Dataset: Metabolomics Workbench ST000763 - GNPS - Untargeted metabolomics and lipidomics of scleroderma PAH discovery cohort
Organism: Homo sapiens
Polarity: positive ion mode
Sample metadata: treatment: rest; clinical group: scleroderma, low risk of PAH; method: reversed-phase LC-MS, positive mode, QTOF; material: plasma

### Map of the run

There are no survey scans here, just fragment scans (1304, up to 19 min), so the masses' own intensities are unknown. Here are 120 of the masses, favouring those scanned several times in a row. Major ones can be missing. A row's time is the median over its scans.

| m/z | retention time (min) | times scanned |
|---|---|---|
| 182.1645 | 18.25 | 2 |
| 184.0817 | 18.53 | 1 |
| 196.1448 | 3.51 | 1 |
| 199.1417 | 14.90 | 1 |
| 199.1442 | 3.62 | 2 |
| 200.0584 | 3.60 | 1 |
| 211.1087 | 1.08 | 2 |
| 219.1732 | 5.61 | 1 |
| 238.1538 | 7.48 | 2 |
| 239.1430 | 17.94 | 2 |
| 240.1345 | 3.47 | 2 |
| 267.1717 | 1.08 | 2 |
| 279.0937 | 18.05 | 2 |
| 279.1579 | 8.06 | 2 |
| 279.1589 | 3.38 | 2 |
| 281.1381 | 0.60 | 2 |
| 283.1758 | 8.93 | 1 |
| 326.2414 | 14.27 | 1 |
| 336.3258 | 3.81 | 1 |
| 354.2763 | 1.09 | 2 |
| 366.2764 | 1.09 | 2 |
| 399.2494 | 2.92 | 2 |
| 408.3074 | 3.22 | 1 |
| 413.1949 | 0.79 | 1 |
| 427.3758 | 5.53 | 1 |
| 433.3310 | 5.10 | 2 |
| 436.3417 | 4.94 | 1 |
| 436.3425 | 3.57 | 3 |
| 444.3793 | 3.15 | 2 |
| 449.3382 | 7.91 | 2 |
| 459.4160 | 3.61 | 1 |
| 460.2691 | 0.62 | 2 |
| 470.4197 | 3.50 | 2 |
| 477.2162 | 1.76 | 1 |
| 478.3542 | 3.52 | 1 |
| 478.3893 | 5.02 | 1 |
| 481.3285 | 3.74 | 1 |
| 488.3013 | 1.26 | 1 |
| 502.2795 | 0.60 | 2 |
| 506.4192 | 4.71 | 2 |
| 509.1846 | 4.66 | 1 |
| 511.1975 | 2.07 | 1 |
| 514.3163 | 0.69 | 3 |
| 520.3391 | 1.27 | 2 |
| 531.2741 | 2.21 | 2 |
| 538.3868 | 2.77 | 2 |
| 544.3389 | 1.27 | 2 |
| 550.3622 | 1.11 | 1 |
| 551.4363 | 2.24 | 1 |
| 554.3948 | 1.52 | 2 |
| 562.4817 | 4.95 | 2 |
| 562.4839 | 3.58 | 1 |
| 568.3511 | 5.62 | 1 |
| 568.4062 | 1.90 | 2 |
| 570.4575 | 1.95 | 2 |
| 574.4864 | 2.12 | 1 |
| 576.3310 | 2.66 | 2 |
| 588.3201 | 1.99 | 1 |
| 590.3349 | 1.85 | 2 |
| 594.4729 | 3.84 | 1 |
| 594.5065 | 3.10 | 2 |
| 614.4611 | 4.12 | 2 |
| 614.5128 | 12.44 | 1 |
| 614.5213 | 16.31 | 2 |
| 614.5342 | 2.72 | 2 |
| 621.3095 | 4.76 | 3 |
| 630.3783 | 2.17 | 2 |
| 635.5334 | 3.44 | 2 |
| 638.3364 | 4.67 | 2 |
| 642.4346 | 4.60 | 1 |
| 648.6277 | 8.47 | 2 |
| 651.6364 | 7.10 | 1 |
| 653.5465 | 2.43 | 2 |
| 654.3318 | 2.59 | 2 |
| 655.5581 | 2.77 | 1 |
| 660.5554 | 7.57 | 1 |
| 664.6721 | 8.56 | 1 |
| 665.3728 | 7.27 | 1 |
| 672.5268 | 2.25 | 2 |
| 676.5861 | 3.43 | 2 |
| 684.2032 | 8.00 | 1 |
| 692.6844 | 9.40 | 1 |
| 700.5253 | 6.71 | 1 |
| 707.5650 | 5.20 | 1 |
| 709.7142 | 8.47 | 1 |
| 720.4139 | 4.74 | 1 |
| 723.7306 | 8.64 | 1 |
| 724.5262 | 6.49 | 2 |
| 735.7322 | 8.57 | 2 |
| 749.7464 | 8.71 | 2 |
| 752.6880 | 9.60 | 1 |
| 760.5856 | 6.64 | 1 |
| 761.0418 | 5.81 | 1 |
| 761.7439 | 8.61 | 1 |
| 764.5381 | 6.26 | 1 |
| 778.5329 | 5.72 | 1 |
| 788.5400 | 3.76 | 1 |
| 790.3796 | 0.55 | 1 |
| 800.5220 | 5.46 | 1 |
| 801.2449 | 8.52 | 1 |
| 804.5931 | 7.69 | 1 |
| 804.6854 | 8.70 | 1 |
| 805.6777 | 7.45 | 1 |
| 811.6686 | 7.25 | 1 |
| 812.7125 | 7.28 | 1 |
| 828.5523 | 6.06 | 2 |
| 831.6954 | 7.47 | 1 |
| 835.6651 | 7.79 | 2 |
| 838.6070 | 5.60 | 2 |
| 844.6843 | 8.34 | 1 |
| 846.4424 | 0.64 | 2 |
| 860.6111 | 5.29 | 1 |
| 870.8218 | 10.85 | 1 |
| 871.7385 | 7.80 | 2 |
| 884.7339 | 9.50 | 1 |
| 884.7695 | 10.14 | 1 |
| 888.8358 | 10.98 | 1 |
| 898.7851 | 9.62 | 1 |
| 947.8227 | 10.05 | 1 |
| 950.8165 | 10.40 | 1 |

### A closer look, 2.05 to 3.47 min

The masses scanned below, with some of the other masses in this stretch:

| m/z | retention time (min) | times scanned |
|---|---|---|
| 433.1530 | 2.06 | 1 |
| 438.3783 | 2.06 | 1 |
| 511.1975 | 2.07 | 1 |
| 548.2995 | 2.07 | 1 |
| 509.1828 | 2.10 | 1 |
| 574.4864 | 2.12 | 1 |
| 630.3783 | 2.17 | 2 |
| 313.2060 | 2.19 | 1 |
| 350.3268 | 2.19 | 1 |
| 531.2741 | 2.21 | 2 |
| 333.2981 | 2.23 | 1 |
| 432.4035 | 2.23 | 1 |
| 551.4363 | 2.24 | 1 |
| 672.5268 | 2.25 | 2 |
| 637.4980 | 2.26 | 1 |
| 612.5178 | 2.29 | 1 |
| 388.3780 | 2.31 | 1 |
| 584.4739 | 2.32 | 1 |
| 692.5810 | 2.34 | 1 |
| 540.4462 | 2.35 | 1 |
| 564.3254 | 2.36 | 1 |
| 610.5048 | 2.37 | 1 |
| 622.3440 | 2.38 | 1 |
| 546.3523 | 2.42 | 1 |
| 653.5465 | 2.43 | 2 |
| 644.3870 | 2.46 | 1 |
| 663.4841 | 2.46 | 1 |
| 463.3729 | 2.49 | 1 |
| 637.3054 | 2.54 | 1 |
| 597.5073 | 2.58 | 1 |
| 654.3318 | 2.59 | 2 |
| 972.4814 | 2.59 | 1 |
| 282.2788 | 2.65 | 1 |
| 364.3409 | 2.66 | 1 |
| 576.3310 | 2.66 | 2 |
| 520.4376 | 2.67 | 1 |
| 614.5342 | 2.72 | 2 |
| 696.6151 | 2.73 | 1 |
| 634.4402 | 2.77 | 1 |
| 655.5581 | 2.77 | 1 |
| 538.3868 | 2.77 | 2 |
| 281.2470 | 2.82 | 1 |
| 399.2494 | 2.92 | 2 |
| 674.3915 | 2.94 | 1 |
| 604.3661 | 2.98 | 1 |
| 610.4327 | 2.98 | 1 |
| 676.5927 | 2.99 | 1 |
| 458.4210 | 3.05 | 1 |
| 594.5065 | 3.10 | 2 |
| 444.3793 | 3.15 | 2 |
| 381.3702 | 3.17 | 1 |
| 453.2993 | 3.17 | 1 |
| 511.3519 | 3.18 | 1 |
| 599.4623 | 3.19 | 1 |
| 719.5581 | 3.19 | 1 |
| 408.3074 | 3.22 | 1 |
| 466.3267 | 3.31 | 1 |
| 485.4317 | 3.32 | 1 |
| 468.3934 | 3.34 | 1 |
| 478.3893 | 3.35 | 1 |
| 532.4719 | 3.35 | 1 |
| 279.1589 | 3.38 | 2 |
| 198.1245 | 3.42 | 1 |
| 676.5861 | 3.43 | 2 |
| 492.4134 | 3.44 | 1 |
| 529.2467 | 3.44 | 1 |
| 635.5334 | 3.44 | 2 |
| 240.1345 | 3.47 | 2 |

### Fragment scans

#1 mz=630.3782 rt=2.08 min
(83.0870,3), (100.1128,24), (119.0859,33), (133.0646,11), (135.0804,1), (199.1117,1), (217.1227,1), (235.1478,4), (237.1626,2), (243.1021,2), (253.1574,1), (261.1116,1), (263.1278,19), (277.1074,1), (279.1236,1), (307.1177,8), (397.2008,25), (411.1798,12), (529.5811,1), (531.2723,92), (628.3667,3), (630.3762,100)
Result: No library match. Ranked ion formulas (unconfirmed): C39H52NO6+ 0.14. Fragments with one fitting formula: 119.0859 C9H11+, 100.1128 C6H14N+.

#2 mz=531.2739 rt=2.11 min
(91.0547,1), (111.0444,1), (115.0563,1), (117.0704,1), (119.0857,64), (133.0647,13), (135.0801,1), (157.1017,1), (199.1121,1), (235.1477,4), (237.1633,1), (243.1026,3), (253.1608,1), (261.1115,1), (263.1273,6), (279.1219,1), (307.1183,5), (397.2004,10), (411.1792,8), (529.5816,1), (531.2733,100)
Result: Ion formula probably C33H39O6+. Another ion of the same compound would help confirm this. Confidence 0.83.
Assigned peaks: 119.0857 C9H11+; 133.0647 C9H9O+; 235.1477 C18H19+; 243.1026 C15H15O3+; 263.1273 C15H19O4+; 307.1183 C16H19O6+; 397.2004 C24H29O5+; 411.1792 C24H27O6+; 531.2733 C33H39O6+ (precursor)

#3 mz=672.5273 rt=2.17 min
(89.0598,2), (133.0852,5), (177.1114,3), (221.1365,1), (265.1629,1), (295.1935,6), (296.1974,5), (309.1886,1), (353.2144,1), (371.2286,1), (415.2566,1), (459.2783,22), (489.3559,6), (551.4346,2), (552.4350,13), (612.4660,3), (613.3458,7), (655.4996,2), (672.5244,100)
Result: Ion formula probably C34H74NO11+. Confidence 0.86.
Assigned peaks: 89.0598 C4H9O2+; 133.0852 C6H13O3+; 177.1114 C8H17O4+; 295.1935 C20H25NO+•; 296.1974 C17H28O4+•; 371.2286 C16H35O9+; 415.2566 C18H39O10+; 459.2783 C20H43O11+; 552.4350 C33H60O6+•; 612.4660 C31H66NO10+; 655.4996 C34H71O11+; 672.5244 C34H74NO11+ (precursor)

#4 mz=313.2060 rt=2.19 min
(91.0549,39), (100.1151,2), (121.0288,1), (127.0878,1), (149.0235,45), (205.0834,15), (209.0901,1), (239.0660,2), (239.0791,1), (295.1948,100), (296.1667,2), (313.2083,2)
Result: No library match. No confident formula. Mass differences fit H2O to 295.1948. Fragments with one fitting formula: 91.0549 C7H7+. Possible markers: 91.0549 (benzyl or tropylium).

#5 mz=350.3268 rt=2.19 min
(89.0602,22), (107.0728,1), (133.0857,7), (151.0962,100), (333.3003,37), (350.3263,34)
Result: [M+NH4]+ of C19H40O4; a weak lead is 2-[2-(2-tridecoxyethoxy)ethoxy]ethanol, CCCCCCCCCCCCCOCCOCCOCCO or something close to it. Confidence 0.51.
Assigned peaks: 151.0962 C6H15O4+; 333.3003 C19H41O4+; 350.3263 C19H44NO4+ (precursor)

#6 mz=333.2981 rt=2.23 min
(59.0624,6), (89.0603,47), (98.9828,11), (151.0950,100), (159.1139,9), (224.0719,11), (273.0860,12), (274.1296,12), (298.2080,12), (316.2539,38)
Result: Comes out with scan 5, and the two masses fit one molecule, C19H40O4, as [M+NH4]+ there and [M+H]+ here. So this ion is probably C19H41O4+.

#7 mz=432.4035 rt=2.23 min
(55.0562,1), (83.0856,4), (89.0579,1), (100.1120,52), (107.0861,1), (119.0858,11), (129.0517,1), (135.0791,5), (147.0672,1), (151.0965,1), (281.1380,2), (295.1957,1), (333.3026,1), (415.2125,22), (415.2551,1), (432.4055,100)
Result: Ion formula probably C25H54NO4+. Confidence 0.58.
Assigned peaks: 83.0856 C6H11+; 100.1120 C6H14N+; 119.0858 C9H11+; 432.4055 C25H54NO4+ (precursor)

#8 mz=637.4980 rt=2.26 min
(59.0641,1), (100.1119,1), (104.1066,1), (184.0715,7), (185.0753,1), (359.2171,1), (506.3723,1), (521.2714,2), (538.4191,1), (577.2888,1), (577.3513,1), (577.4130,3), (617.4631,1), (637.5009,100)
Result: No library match. No confident formula. Fragments with one fitting formula: 104.1066 C5H14NO+, 100.1119 C6H14N+.

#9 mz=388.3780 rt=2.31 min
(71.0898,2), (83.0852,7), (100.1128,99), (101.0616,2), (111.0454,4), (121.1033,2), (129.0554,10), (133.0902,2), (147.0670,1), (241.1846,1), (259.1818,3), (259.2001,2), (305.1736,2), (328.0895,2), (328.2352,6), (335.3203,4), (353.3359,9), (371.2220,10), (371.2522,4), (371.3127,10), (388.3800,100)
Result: Ion formula probably C23H50NO3+. Confidence 0.64.
Assigned peaks: 83.0852 C6H11+; 100.1128 C6H14N+; 388.3800 C23H50NO3+ (precursor)

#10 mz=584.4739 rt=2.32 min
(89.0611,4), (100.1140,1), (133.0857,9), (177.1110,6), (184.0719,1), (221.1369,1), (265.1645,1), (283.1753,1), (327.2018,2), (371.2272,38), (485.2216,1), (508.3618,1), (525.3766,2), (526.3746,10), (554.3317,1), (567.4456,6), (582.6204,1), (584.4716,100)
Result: [M+NH4]+ of C30H62O9; a weak lead is CCCCCCCCCCCCCCOCCOCCOCCOCCOCCOCCOCCOCCO or something close to it. Confidence 0.51.
Assigned peaks: 133.0857 C6H13O3+; 177.1110 C8H17O4+; 327.2018 C14H31O8+; 371.2272 C16H35O9+; 567.4456 C30H63O9+; 584.4716 C30H66NO9+ (precursor)
Candidates for C30H62O9 [M+NH4]+, with the chance of each: CCCCCCCCCCCCCCOCCOCCOCCOCCOCCOCCOCCOCCO: 0.39; CCCCCCCCCCCCC(C)OCCOCCOCCOCCOCCOCCOCCOCCO (in silico): 0.05; something else: 0.56

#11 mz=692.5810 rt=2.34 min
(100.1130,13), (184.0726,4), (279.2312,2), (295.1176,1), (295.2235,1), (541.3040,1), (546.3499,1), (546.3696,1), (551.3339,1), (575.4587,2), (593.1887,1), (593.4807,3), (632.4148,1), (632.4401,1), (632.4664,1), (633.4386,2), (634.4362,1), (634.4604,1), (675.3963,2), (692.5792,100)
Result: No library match. Ranked ion formulas (unconfirmed): C42H78NO6+ 0.31. Fragments with one fitting formula: 100.1130 C6H14N+.

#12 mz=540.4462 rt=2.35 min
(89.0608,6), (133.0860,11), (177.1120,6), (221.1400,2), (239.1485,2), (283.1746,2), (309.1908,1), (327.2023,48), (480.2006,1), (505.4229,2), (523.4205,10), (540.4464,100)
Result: Likely formula C28H58O8 ([M+NH4]+, ion C28H62NO8+). Confidence 0.87.
Assigned peaks: 283.1746 C12H27O7+; 327.2023 C14H31O8+; 523.4205 C28H59O8+; 540.4464 C28H62NO8+ (precursor)
Candidates for C28H58O8 [M+NH4]+, with the chance of each: CCCCCCCCCCCCCCOCCOCCOCCOCCOCCOCCOCCO: 0.26; CCCCCCCCCCCCC(C)OCCOCCOCCOCCOCCOCCOCCO (in silico): 0.06; something else: 0.68

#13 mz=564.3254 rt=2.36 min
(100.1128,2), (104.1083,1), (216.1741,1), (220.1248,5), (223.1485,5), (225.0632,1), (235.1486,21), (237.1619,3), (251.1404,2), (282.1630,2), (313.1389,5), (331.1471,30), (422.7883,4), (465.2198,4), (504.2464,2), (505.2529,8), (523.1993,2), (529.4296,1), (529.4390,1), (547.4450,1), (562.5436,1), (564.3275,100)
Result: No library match. No confident formula. Mass differences fit C3H9N to 505.2529. Fragments with one fitting formula: 100.1128 C6H14N+.

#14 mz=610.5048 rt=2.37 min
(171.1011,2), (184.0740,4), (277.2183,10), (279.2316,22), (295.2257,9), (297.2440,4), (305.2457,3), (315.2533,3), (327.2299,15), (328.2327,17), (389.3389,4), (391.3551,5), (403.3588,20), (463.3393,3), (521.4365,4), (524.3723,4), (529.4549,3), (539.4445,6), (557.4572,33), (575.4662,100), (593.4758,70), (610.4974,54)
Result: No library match. Ranked ion formulas (unconfirmed): C36H68NO6+ 0.75. The first would be C36H64O6 as [M+NH4]+. Under C36H68NO6+: assigned product ions: 593.4758 C36H65O6+, 575.4662 C36H63O5+, 557.4572 C36H61O4+, 539.4445 C36H59O3+, 403.3588 C27H47O2+, 391.3551 C26H47O2+, 327.2299 C22H31O2+, 297.2440 C18H33O3+, 295.2257 C18H31O3+, 279.2316 C18H31O2+, 277.2183 C18H29O2+.

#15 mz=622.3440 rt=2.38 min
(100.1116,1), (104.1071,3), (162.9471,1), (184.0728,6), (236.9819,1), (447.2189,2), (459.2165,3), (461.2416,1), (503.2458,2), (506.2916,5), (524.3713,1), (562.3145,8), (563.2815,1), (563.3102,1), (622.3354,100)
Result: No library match. No confident formula. Mass differences fit H3PO4 to 524.3713. Fragments with one fitting formula: 104.1071 C5H14NO+, 100.1116 C6H14N+. Possible markers: 104.1071 (choline).

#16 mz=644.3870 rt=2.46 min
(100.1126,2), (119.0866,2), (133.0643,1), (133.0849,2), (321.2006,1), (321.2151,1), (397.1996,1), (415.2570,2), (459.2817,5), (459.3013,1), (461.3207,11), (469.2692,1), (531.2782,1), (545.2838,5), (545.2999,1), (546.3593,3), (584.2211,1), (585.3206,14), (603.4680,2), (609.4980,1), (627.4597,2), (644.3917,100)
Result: Ion formula probably C31H60NNaO9P+. Another ion of the same compound would help confirm this. Confidence 0.67.
Assigned peaks: 100.1126 C6H14N+; 119.0866 C9H11+; 133.0643 C9H9O+; 397.1996 C17H34O8P+; 415.2570 C20H41NaO5P+; 459.3013 C28H44O3P+; 469.2692 C23H43NaO6P+; 545.2838 C25H47NaO9P+; 585.3206 C28H51NaO9P+; 644.3917 C31H60NNaO9P+ (precursor)

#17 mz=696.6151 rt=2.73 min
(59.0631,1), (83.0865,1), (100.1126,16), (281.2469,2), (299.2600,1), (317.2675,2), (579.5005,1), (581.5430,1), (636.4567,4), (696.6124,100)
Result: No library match. Ranked ion formulas (unconfirmed): C42H82NO6+ 0.35. Fragments with one fitting formula: 100.1126 C6H14N+, 83.0865 C6H11+.

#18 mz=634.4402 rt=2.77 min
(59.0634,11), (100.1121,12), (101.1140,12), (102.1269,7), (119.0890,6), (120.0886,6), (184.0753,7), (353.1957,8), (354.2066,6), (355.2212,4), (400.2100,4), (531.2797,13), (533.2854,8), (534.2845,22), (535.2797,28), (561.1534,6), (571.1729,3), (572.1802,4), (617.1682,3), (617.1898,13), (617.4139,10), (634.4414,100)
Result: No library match. No confident formula. Mass differences fit NH3 to 617.4139. Fragments with one fitting formula: 102.1269 C6H16N+, 100.1121 C6H14N+.

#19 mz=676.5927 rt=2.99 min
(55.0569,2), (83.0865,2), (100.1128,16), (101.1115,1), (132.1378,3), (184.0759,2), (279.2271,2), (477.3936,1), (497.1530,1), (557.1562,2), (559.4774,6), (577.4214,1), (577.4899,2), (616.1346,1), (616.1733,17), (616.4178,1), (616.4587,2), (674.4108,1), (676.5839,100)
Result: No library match. No confident formula. Fragments with one fitting formula: 132.1378 C7H18NO+, 100.1128 C6H14N+, 83.0865 C6H11+.

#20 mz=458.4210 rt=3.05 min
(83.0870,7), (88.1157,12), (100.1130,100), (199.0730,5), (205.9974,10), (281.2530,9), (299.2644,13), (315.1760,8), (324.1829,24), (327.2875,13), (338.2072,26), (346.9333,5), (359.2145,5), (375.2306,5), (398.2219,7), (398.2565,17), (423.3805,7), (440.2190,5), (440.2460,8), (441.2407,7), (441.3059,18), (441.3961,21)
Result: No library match. Ranked ion formulas (unconfirmed): C27H56NO4+ 0.41. Mass differences fit NH3 to 441.3961. Fragments with one fitting formula: 100.1130 C6H14N+.

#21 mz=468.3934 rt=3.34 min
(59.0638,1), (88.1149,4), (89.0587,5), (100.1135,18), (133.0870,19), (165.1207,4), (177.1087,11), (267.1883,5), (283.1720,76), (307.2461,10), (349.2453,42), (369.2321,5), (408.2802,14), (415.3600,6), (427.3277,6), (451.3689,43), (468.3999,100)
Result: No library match. No confident formula. Mass differences fit NH3 to 451.3689. Fragments with one fitting formula: 89.0587 C4H9O2+.

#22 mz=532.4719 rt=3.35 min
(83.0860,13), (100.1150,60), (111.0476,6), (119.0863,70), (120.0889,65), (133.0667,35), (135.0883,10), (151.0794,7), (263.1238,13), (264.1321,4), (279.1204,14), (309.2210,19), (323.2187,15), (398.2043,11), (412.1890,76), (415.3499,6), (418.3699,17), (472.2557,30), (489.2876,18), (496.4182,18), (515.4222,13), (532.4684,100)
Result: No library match. No confident formula. Fragments with one fitting formula: 119.0863 C9H11+, 83.0860 C6H11+.

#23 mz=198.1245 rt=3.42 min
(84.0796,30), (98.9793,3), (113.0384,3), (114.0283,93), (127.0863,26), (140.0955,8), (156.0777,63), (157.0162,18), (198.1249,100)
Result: Ion formula probably C9H16N3O2+. This spectrum alone may not be enough to confirm it. Confidence 0.67.
Assigned peaks: 84.0796 C5H10N+; 127.0863 C6H11N2O+; 156.0777 C6H10N3O2+; 198.1249 C9H16N3O2+ (precursor)

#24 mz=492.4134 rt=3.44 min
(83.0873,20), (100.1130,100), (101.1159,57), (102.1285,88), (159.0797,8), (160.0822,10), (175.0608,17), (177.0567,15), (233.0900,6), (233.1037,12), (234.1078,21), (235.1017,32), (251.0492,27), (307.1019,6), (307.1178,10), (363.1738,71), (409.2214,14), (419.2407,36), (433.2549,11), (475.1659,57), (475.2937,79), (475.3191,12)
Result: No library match. No confident formula. Fragments with one fitting formula: 102.1285 C6H16N+, 100.1130 C6H14N+.

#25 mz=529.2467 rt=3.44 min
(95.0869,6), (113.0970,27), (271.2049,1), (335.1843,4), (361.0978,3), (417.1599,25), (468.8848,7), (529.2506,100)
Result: Ion formula probably C32H37N2O3S+. A better scan would help confirm this.

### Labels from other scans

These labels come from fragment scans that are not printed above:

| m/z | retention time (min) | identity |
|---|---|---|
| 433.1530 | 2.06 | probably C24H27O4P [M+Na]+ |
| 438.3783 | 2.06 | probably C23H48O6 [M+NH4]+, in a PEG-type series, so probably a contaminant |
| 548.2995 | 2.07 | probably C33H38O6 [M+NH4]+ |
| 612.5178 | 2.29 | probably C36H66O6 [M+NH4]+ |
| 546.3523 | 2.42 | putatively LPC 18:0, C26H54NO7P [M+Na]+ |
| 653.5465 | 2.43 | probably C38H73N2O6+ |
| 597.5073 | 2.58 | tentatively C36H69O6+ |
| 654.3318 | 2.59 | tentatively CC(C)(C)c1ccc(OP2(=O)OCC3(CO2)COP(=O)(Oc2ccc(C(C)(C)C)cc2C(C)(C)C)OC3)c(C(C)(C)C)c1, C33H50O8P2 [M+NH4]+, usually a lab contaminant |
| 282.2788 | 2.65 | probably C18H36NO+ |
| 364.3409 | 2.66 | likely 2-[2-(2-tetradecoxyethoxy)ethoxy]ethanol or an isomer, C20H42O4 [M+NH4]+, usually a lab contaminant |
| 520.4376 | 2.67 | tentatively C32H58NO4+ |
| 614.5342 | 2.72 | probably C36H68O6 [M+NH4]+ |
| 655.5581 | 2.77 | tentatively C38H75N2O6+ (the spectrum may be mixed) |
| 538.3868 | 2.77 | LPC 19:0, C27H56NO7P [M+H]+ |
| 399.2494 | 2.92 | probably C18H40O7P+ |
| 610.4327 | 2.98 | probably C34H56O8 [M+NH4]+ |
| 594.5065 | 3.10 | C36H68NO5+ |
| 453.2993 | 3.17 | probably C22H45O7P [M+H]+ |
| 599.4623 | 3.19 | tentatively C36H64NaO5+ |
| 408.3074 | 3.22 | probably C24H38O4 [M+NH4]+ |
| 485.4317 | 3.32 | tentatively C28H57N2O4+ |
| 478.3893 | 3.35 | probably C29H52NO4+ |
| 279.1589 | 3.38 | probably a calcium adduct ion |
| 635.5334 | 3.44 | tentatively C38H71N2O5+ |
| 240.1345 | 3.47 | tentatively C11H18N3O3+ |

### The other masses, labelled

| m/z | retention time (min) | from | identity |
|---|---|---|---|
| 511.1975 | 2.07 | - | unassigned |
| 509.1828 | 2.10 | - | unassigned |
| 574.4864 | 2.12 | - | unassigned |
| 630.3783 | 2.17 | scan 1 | unassigned |
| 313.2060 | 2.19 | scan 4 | unassigned |
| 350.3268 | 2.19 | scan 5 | tentatively 2-[2-(2-tridecoxyethoxy)ethoxy]ethanol or an isomer, C19H40O4 [M+NH4]+, usually a lab contaminant |
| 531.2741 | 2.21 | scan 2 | tentatively C33H39O6+ |
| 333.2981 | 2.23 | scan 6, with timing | probably [M+H]+ of the molecule that gives 350.3268 (tentatively 2-[2-(2-tridecoxyethoxy)ethoxy]ethanol or an isomer), usually a lab contaminant |
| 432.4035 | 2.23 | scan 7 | tentatively C25H54NO4+ |
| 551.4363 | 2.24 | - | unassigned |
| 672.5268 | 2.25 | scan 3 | tentatively C34H74NO11+ |
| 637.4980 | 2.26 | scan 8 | unassigned |
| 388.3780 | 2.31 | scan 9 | tentatively C23H50NO3+ |
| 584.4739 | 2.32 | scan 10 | tentatively CCCCCCCCCCCCCCOCCOCCOCCOCCOCCOCCOCCOCCO or an isomer, C30H62O9 [M+NH4]+, usually a lab contaminant |
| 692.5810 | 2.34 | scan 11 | unassigned |
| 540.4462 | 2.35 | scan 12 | probably C28H58O8 [M+NH4]+, in a PEG-type series, so probably a contaminant |
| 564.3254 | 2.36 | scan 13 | unassigned |
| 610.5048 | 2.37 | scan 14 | unassigned |
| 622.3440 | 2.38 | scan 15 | unassigned |
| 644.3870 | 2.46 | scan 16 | tentatively C31H60NNaO9P+ |
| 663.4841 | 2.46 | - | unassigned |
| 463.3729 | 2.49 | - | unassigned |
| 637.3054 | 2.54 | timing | probably [M+H]+ of the molecule that gives 654.3318 (C33H50O8P2), usually a lab contaminant |
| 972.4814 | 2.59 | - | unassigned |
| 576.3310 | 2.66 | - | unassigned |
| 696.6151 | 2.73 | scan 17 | unassigned |
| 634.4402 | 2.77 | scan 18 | unassigned |
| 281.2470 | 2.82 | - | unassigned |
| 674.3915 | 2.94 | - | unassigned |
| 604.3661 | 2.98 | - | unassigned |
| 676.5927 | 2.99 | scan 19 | unassigned |
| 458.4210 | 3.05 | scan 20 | unassigned |
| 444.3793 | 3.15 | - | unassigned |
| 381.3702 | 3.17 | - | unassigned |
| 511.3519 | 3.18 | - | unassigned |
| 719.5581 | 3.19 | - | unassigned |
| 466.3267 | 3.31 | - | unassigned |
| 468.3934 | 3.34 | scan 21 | unassigned |
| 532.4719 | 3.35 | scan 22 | unassigned |
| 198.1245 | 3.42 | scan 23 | tentatively C9H16N3O2+ |
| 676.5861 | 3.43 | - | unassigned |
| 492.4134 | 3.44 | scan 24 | unassigned |
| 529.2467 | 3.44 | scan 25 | tentatively C32H37N2O3S+ |

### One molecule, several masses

- At 2.19 min, 2 masses probably come from one molecule, tentatively 2-[2-(2-tridecoxyethoxy)ethoxy]ethanol or an isomer (C19H40O4), usually a lab contaminant: 350.3268 [M+NH4]+ and 333.2981 [M+H]+.
- At 2.59 min, 2 masses probably come from one molecule, tentatively CC(C)(C)c1ccc(OP2(=O)OCC3(CO2)COP(=O)(Oc2ccc(C(C)(C)C)cc2C(C)(C)C)OC3)c(C(C)(C)C)c1 (C33H50O8P2), usually a lab contaminant: 654.3318 [M+NH4]+ and 637.3054 [M+H]+.